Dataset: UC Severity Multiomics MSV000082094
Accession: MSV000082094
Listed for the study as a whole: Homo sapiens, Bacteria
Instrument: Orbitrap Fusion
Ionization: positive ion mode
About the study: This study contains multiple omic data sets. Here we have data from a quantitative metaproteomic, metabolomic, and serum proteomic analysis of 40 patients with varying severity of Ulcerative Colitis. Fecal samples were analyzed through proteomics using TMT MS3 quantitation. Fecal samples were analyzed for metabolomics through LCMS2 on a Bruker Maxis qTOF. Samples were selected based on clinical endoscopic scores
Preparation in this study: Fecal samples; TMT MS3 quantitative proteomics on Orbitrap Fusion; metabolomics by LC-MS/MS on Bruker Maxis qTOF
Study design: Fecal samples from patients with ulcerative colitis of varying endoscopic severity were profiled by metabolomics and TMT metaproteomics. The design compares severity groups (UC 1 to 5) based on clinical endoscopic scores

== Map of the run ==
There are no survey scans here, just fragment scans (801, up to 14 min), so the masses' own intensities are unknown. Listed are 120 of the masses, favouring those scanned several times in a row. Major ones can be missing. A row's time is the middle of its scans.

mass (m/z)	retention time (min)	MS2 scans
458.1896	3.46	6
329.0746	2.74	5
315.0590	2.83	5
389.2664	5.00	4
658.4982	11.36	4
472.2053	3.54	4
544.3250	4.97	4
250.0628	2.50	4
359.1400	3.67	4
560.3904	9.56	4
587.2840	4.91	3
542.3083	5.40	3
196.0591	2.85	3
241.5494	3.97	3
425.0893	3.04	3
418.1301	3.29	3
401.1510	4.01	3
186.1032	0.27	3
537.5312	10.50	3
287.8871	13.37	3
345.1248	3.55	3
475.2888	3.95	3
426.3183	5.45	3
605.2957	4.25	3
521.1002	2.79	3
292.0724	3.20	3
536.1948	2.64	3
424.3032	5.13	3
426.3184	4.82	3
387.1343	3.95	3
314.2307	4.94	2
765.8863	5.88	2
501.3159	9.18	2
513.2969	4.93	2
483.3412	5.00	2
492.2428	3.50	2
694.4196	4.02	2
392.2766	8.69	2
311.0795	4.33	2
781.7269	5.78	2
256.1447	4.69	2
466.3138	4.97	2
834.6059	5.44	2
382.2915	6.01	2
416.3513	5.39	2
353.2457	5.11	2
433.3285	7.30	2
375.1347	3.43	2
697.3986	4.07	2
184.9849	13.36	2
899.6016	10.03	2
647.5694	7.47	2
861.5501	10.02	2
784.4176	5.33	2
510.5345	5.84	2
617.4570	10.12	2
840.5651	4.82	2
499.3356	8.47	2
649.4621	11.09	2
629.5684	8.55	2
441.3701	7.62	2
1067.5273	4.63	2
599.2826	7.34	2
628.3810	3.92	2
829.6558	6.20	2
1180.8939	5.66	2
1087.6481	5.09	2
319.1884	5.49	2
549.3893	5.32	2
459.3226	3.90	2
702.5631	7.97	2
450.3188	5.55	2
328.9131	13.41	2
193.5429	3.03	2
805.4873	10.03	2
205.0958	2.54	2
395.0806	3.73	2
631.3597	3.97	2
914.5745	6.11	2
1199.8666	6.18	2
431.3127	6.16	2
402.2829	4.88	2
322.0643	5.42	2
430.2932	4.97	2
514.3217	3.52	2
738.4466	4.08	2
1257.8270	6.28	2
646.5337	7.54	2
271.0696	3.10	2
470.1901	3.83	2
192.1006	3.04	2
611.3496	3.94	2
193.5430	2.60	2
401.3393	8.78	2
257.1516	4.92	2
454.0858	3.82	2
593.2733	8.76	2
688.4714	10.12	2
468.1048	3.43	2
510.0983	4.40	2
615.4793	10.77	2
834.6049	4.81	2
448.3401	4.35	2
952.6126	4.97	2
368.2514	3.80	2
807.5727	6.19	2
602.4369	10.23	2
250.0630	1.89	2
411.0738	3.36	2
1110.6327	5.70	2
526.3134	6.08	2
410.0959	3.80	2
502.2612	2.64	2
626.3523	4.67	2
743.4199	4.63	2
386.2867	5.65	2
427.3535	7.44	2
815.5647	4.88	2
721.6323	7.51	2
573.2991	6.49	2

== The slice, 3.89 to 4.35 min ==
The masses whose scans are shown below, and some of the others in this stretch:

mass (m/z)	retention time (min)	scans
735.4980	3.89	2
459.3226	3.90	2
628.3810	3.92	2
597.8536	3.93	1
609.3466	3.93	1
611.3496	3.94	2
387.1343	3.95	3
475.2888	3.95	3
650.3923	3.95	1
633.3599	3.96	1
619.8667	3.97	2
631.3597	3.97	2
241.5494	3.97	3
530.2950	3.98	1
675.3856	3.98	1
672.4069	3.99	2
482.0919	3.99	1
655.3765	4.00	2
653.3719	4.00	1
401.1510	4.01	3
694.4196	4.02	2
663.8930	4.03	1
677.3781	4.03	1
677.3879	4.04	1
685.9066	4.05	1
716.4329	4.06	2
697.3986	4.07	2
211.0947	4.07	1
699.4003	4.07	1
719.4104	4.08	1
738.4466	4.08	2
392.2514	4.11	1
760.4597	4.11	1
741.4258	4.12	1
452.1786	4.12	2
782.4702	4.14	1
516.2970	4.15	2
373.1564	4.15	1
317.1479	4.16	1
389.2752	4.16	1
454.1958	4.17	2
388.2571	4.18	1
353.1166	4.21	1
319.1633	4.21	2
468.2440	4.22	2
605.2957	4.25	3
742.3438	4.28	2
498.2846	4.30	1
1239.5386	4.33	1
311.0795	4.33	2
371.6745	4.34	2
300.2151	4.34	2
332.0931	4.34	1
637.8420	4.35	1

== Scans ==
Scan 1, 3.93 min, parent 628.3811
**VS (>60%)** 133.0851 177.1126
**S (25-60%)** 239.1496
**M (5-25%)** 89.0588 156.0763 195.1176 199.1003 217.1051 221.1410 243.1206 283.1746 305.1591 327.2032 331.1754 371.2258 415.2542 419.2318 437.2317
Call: Tentative formulas, best first: C36H54NO8+ 0.20. Low-mass fragments fit 89.0588 C4H9O2+.

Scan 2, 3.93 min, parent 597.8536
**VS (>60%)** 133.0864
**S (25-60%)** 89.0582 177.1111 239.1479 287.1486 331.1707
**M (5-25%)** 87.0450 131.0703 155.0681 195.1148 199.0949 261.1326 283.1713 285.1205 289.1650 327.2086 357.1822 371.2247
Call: Low-mass fragments fit 89.0582 C4H9O2+, 87.0450 C4H7O2+.

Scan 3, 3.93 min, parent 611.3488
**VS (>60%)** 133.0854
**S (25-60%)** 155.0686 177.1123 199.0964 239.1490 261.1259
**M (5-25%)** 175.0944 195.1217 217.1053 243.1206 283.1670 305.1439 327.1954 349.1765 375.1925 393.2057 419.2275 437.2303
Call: Unknown.

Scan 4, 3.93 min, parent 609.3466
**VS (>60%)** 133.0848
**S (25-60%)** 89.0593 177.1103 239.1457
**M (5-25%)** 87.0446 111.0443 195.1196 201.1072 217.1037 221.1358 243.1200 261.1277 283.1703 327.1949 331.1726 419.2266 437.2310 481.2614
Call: Low-mass fragments fit 89.0593 C4H9O2+, 87.0446 C4H7O2+.

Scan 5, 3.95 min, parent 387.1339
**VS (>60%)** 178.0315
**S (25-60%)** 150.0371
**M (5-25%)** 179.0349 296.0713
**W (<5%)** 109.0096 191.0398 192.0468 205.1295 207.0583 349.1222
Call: [M+H]+ of C20H22N2O4S, probably CNCCN1C(=O)C(OC(C)=O)C(c2ccc(O)cc2)Sc2ccccc21. Estimated probability 0.73. Class: Benzothiazepines.
Peaks:
  109.0096 C6H5S+
  150.0371 C8H8NS+
  178.0315 C9H8NOS+
  207.0583 C10H11N2OS+
  296.0713 C17H14NO2S+ (loss of C3H9NO2)
Candidates for C20H22N2O4S [M+H]+, with the chance of each:
  CNCCN1C(=O)C(OC(C)=O)C(c2ccc(O)cc2)Sc2ccccc21: 73%
  other: 27%

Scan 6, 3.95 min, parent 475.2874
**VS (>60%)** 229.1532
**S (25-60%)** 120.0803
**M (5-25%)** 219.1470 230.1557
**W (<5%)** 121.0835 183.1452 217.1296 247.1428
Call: Ion formula C25H39N4O5+; adduct and structure open. Estimated probability 1.00.
Peaks:
  120.0803 C8H10N+
  219.1470 C13H19N2O+
  229.1532 C11H21N2O3+

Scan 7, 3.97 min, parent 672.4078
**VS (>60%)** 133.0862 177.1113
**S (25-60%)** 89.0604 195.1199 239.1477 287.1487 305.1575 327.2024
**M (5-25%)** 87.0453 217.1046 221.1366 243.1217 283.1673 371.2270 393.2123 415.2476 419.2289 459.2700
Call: Tentative formulas, best first: C38H58NO9+ 0.15. Low-mass fragments fit 89.0604 C4H9O2+.

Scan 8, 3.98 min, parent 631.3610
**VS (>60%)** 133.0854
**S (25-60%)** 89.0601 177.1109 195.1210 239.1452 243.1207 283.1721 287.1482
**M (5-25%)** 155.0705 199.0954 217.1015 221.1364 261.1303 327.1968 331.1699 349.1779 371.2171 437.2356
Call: Low-mass fragments fit 89.0601 C4H9O2+.

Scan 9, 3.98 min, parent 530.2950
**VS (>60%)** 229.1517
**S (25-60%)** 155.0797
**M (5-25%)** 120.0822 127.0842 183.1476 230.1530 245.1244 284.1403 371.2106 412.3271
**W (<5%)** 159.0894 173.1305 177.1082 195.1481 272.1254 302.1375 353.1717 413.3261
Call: Best ion formula, uncertain: C27H40N5O6+. Estimated probability 0.56.
Peaks:
  173.1305 C13H17+
  183.1476 C10H19N2O+
  245.1244 C9H17N4O4+
  302.1375 C17H20NO4+
  371.2106 C25H27N2O+
Candidates for C27H39N5O6 [M+H]+, with the chance of each:
  CCC(C)C(NC(=O)C1CCCN1C(=O)C(Cc1ccccc1)NC(=O)C1CCCN1C(=O)CN)C(=O)O: 23%
  other: 77%

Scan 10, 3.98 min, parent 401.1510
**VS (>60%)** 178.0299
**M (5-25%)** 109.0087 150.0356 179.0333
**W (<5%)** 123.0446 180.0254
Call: Tentatively CC(=O)OC1C(=O)N(CCN(C)C)c2ccccc2SC1c1ccc(O)cc1 (C21H24N2O4S, [M+H]+). Estimated probability 0.53. Class: Benzothiazepines.
Peaks:
  150.0356 C8H8NS+
  178.0299 C9H8NOS+
Candidates for C21H24N2O4S [M+H]+, with the chance of each:
  CC(=O)OC1C(=O)N(CCN(C)C)c2ccccc2SC1c1ccc(O)cc1: 53%
  N-Desmethyl Diltiazem, CNCCN1C(=O)C(OC(C)=O)C(c2ccc(OC)cc2)Sc2ccccc21: 13%
  other: 34%

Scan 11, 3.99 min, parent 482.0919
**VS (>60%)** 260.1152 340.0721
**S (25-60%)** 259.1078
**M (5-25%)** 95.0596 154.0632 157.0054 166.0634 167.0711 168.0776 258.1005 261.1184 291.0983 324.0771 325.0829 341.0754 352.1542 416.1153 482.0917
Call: Ion formula C22H20N5O4S2+; adduct and structure open.

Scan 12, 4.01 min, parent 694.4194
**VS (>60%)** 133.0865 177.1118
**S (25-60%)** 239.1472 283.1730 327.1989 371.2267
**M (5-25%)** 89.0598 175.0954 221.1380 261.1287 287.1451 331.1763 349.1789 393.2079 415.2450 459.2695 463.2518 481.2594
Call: Low-mass fragments fit 89.0598 C4H9O2+.

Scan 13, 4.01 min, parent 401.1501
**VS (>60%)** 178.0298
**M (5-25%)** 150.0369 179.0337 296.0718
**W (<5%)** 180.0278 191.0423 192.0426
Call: Tentatively CC(=O)OC1C(=O)N(CCN(C)C)c2ccccc2SC1c1ccc(O)cc1 (C21H24N2O4S, [M+H]+). Estimated probability 0.56. Class: Benzothiazepines.
Peaks:
  150.0369 C8H8NS+
  178.0298 C9H8NOS+
  296.0718 C17H14NO2S+
Candidates for C21H24N2O4S [M+H]+, with the chance of each:
  CC(=O)OC1C(=O)N(CCN(C)C)c2ccccc2SC1c1ccc(O)cc1: 56%
  N-Desmethyl Diltiazem, CNCCN1C(=O)C(OC(C)=O)C(c2ccc(OC)cc2)Sc2ccccc21: 13%
  other: 31%

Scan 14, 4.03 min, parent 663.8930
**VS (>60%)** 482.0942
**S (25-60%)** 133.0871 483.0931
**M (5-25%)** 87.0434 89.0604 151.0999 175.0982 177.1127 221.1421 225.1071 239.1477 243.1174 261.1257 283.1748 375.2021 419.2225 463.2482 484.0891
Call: Low-mass fragments fit 89.0604 C4H9O2+, 87.0434 C4H7O2+.

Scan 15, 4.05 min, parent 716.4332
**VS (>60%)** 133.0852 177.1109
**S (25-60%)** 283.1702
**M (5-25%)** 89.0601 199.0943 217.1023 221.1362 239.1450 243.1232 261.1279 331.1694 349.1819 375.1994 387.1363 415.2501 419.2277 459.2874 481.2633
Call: Low-mass fragments fit 89.0601 C4H9O2+.

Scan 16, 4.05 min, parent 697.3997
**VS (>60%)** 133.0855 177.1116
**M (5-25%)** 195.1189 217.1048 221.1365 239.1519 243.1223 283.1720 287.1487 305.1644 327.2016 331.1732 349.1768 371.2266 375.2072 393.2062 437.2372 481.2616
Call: Best ion formula, uncertain: C33H61O15+. A better scan would help confirm this. Estimated probability 0.78.
Peaks:
  133.0855 C6H13O3+
  177.1116 C8H17O4+
  217.1048 C10H17O5+
  221.1365 C10H21O5+
  243.1223 C12H19O5+
  283.1720 C12H27O7+
  287.1487 C14H23O6+
  327.2016 C14H31O8+
  331.1732 C16H27O7+
  349.1768 C23H25O3+
  371.2266 C16H35O9+
  375.2072 C29H27+
  437.2372 C20H37O10+
  481.2616 C22H41O11+

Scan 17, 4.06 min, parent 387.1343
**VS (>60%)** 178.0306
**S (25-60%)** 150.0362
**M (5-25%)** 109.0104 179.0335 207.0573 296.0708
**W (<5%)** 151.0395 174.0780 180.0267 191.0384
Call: [M+H]+ of C20H22N2O4S, probably CNCCN1C(=O)C(OC(C)=O)C(c2ccc(O)cc2)Sc2ccccc21. Estimated probability 0.74. Class: Benzothiazepines.
Peaks:
  109.0104 C6H5S+
  150.0362 C8H8NS+
  178.0306 C9H8NOS+
  180.0267 C8H6NO4+
  207.0573 C10H11N2OS+
  296.0708 C17H14NO2S+ (loss of C3H9NO2)
Candidates for C20H22N2O4S [M+H]+, with the chance of each:
  CNCCN1C(=O)C(OC(C)=O)C(c2ccc(O)cc2)Sc2ccccc21: 74%
  other: 26%

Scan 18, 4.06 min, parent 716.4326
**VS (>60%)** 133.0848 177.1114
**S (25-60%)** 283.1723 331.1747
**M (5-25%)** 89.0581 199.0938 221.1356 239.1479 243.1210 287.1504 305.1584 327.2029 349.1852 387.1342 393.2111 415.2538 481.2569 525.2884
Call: Tentative formulas, best first: C40H62NO10+ 0.16. Low-mass fragments fit 89.0581 C4H9O2+.

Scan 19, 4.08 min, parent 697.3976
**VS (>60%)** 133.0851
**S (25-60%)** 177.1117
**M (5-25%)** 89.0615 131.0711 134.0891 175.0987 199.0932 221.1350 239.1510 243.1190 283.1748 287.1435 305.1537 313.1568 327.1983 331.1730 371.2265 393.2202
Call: Best ion formula, uncertain: C33H61O15+. Estimated probability 0.80.
Peaks:
  131.0711 C6H11O3+
  133.0851 C6H13O3+
  177.1117 C8H17O4+
  283.1748 C12H27O7+
  287.1435 C21H19O+
  305.1537 C21H21O2+
  313.1568 C23H21O+
  327.1983 C14H31O8+
  331.1730 C16H27O7+
  371.2265 C16H35O9+

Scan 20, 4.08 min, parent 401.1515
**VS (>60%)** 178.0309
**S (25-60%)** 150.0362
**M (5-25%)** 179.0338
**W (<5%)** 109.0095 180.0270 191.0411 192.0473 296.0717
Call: Tentatively CC(=O)OC1C(=O)N(CCN(C)C)c2ccccc2SC1c1ccc(O)cc1 (C21H24N2O4S, [M+H]+). Estimated probability 0.56. Class: Benzothiazepines.
Peaks:
  150.0362 C8H8NS+
  178.0309 C9H8NOS+
Candidates for C21H24N2O4S [M+H]+, with the chance of each:
  CC(=O)OC1C(=O)N(CCN(C)C)c2ccccc2SC1c1ccc(O)cc1: 56%
  N-Desmethyl Diltiazem, CNCCN1C(=O)C(OC(C)=O)C(c2ccc(OC)cc2)Sc2ccccc21: 13%
  other: 31%

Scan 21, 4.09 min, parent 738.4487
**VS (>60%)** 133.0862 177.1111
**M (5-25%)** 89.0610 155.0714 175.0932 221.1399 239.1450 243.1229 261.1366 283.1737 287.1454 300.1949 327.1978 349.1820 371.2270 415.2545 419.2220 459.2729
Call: Not annotated.

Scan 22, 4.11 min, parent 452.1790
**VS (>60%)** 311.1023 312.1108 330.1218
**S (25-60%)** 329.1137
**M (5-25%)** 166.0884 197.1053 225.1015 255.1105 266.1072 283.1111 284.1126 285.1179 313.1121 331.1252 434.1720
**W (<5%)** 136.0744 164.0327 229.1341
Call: Tentative formulas, best first: C24H26N3O6+ 0.73; C20H32NNaO7P+ 0.08. The first would be C24H25N3O6 as [M+H]+. Assuming C24H26N3O6+: assigned product ions: 434.1720 C24H24N3O5+, 330.1218 C20H16N3O2+, 311.1023 C17H15N2O4+, 284.1126 C13H18NO6+, 283.1111 C21H15O+, 255.1105 C15H15N2O2+, 225.1015 C14H13N2O+, 197.1053 C13H13N2+, 164.0327 C8H6NO3+, 136.0744 C8H10NO+.

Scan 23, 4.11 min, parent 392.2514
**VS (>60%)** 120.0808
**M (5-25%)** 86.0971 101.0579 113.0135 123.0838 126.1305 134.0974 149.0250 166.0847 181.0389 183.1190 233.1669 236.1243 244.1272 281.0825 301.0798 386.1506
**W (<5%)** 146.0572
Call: Ion C21H34N3O4+, likely [M+H]+ of C21H33N3O4; structure open. Estimated probability 0.80.
Peaks:
  86.0971 C5H12N+
  120.0808 C8H10N+
  166.0847 C9H12NO2+
  244.1272 C10H18N3O4+
Candidates for C21H33N3O4 [M+H]+, with the chance of each:
  Phe-Ile-Ile, CCC(C)C(NC(=O)C(NC(=O)C(N)Cc1ccccc1)C(C)CC)C(=O)O: 15%
  Phe-Leu-Leu, CC(C)CC(NC(=O)C(CC(C)C)NC(=O)C(N)Cc1ccccc1)C(=O)O: 11%
  Leu-Phe-Leu, CC(C)CC(N)C(=O)NC(Cc1ccccc1)C(=O)NC(CC(C)C)C(=O)O: 11%
  Phe-Leu-Ile, CCC(C)C(NC(=O)C(CC(C)C)NC(=O)C(N)Cc1ccccc1)C(=O)O: 11%
  Ile-Phe-Leu, CCC(C)C(N)C(=O)NC(Cc1ccccc1)C(=O)NC(CC(C)C)C(=O)O: 6%
  other: 46%

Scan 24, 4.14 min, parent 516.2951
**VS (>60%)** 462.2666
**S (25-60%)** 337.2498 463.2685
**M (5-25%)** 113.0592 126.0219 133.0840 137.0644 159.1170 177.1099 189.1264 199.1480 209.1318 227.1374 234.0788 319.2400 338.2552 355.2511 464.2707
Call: Likely Taurocholic acid, CC(CCC(=O)NCCS(=O)(=O)O)C1CCC2C3C(O)CC4CC(O)CCC4(C)C3CC(O)C12C or a close isomer (C26H45NO7S, [M+H]+). Estimated probability 0.88. Class: Steroids and steroid derivatives.
Peaks:
  113.0592 C6H9O2+
  126.0219 C2H8NO3S+
  159.1170 C12H15+
  189.1264 C13H17O+
  199.1480 C15H19+
  209.1318 C16H17+
  234.0788 C9H16NO4S+
  319.2400 C24H31+
  337.2498 C24H33O+
  462.2666 C26H40NO4S+ (loss of 3 H2O)
Candidates for C26H45NO7S [M+H]+, with the chance of each:
  Taurocholic acid, CC(CCC(=O)NCCS(=O)(=O)O)C1CCC2C3C(O)CC4CC(O)CCC4(C)C3CC(O)C12C: 20%
  CC(CCC(=O)NCCS(=O)(=O)O)C1CCC2C3(O)CCC4CC(O)CCC4(C)C3CC(O)C12C: 9%
  taurohyocholic acid, CC(CCC(=O)NCCS(=O)(=O)O)C1CCC2C3C(O)C(O)C4CC(O)CCC4(C)C3CCC12C: 5%
  CC(CCC(=O)NCCS(=O)(=O)O)C1CCC2C3C(O)CC4CC(O)CCC4(C)C3(O)CCC12C: 4%
  other: 62%

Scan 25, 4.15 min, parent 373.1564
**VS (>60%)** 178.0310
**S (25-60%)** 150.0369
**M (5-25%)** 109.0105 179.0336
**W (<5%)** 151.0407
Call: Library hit: Desacetyldiltiazem; C20H24N2O3S; [M+H]+; COc1ccc(C2Sc3ccccc3N(CCN(C)C)C(=O)C2O)cc1. No standard was run, so an isomer is possible. Class: Benzothiazepines.
Peaks:
  150.0369 C8H8NS+
  178.0310 C9H8NOS+

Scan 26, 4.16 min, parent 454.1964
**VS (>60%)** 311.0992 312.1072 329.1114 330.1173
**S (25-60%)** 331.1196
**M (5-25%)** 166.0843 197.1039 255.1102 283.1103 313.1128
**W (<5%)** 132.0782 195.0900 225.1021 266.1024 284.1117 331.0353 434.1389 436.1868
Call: Tentative formulas, best first: C24H28N3O6+ 0.31.

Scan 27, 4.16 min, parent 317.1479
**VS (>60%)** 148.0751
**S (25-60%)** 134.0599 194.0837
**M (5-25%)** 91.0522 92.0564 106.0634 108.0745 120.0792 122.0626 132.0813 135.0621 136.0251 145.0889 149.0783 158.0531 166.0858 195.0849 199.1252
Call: Ion C17H21N2O4+, likely [M+H]+ of C17H20N2O4; structure open. Estimated probability 0.80.
Peaks:
  106.0634 C7H8N+
  120.0792 C8H10N+
  132.0813 C9H10N+
  134.0599 C8H8NO+
  148.0751 C9H10NO+
  166.0858 C9H12NO2+
Candidates for C17H20N2O4 [M+H]+, with the chance of each:
  Cc1c(C=O)[nH]c(Cc2[nH]c(C=O)c(C)c2CCC(=O)O)c1C (in silico): 13%
  Cc1c(C=O)[nH]c(Cc2[nH]c(C=O)c(CCC(=O)O)c2C)c1C (in silico): 3%
  other: 84%

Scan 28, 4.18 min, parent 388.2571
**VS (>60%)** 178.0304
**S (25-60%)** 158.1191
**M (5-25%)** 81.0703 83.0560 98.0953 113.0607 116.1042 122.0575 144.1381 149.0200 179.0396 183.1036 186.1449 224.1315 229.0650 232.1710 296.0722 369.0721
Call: Low-mass fragments fit 98.0953 C6H12N+, 81.0703 C6H9+.

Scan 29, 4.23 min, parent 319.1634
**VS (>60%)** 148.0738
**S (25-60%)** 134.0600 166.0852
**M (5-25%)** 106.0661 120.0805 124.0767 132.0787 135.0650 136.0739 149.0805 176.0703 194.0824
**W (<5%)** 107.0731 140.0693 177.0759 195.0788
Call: Ion C17H23N2O4+, likely [M+H]+ of C17H22N2O4; structure open. Estimated probability 0.85.
Peaks:
  120.0805 C8H10N+
  134.0600 C8H8NO+
  136.0739 C8H10NO+
  148.0738 C9H10NO+
  149.0805 C6H13O4+
  166.0852 C9H12NO2+
  176.0703 C10H10NO2+

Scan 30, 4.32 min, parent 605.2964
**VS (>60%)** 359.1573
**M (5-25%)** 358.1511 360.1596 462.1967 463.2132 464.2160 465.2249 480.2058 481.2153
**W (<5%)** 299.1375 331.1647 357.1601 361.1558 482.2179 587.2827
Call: Best ion formula, uncertain: C33H41N4O7+. Estimated probability 0.54. Class: Tetrapyrroles and derivatives.
Peaks:
  331.1647 C18H23N2O4+
  462.1967 C26H28N3O5+
  465.2249 C28H33O6+
  587.2827 C33H39N4O6+ (loss of H2O)

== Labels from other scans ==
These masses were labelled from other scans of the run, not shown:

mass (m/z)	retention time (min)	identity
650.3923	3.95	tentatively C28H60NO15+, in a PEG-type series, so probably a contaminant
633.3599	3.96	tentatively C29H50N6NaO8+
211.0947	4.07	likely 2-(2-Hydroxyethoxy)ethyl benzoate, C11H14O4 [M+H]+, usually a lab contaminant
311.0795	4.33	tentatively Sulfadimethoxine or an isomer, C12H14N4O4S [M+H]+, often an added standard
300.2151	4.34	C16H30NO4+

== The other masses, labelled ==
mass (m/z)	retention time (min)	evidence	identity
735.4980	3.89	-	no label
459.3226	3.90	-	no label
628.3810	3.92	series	probably a PEG-type polymer or detergent, in a series with steps of C2H4O
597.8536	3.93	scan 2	no label
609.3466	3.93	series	probably a PEG-type polymer or detergent, in a series with steps of C2H4O
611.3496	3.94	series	probably a PEG-type polymer or detergent, in a series with steps of C2H4O
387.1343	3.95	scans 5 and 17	likely CNCCN1C(=O)C(OC(C)=O)C(c2ccc(O)cc2)Sc2ccccc21, C20H22N2O4S [M+H]+
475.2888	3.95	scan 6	C25H39N4O5+
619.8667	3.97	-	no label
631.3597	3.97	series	probably a PEG-type polymer or detergent, in a series with steps of C2H4O
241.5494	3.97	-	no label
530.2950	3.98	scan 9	tentatively C27H40N5O6+
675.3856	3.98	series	probably a PEG-type polymer or detergent, in a series with steps of C2H4O
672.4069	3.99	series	probably a PEG-type polymer or detergent, in a series with steps of C2H4O
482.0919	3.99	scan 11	probably C22H20N5O4S2+
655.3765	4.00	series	probably a PEG-type polymer or detergent, in a series with steps of C2H4O
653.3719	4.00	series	probably a PEG-type polymer or detergent, in a series with steps of C2H4O
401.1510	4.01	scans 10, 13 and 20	tentatively CC(=O)OC1C(=O)N(CCN(C)C)c2ccccc2SC1c1ccc(O)cc1, C21H24N2O4S [M+H]+
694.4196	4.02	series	probably a PEG-type polymer or detergent, in a series with steps of C2H4O
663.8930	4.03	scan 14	no label
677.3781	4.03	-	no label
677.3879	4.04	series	probably a PEG-type polymer or detergent, in a series with steps of C2H4O
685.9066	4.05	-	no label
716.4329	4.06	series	probably a PEG-type polymer or detergent, in a series with steps of C2H4O
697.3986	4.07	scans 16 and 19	tentatively C33H61O15+, in a PEG-type series, so probably a contaminant
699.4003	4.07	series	probably a PEG-type polymer or detergent, in a series with steps of C2H4O
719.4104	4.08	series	probably a PEG-type polymer or detergent, in a series with steps of C2H4O
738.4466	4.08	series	probably a PEG-type polymer or detergent, in a series with steps of C2H4O
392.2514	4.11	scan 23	probably C21H33N3O4 [M+H]+
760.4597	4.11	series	probably a PEG-type polymer or detergent, in a series with steps of C2H4O
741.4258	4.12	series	probably a PEG-type polymer or detergent, in a series with steps of C2H4O
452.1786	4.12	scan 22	no label
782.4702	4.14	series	probably a PEG-type polymer or detergent, in a series with steps of C2H4O
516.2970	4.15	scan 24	likely Taurocholic acid or an isomer, C26H45NO7S [M+H]+
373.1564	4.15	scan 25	putatively Desacetyldiltiazem, C20H24N2O3S [M+H]+
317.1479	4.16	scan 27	probably C17H20N2O4 [M+H]+
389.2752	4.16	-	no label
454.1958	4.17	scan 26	no label
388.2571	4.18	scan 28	no label
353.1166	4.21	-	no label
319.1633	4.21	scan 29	probably C17H22N2O4 [M+H]+
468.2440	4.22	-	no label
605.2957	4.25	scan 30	tentatively C33H41N4O7+
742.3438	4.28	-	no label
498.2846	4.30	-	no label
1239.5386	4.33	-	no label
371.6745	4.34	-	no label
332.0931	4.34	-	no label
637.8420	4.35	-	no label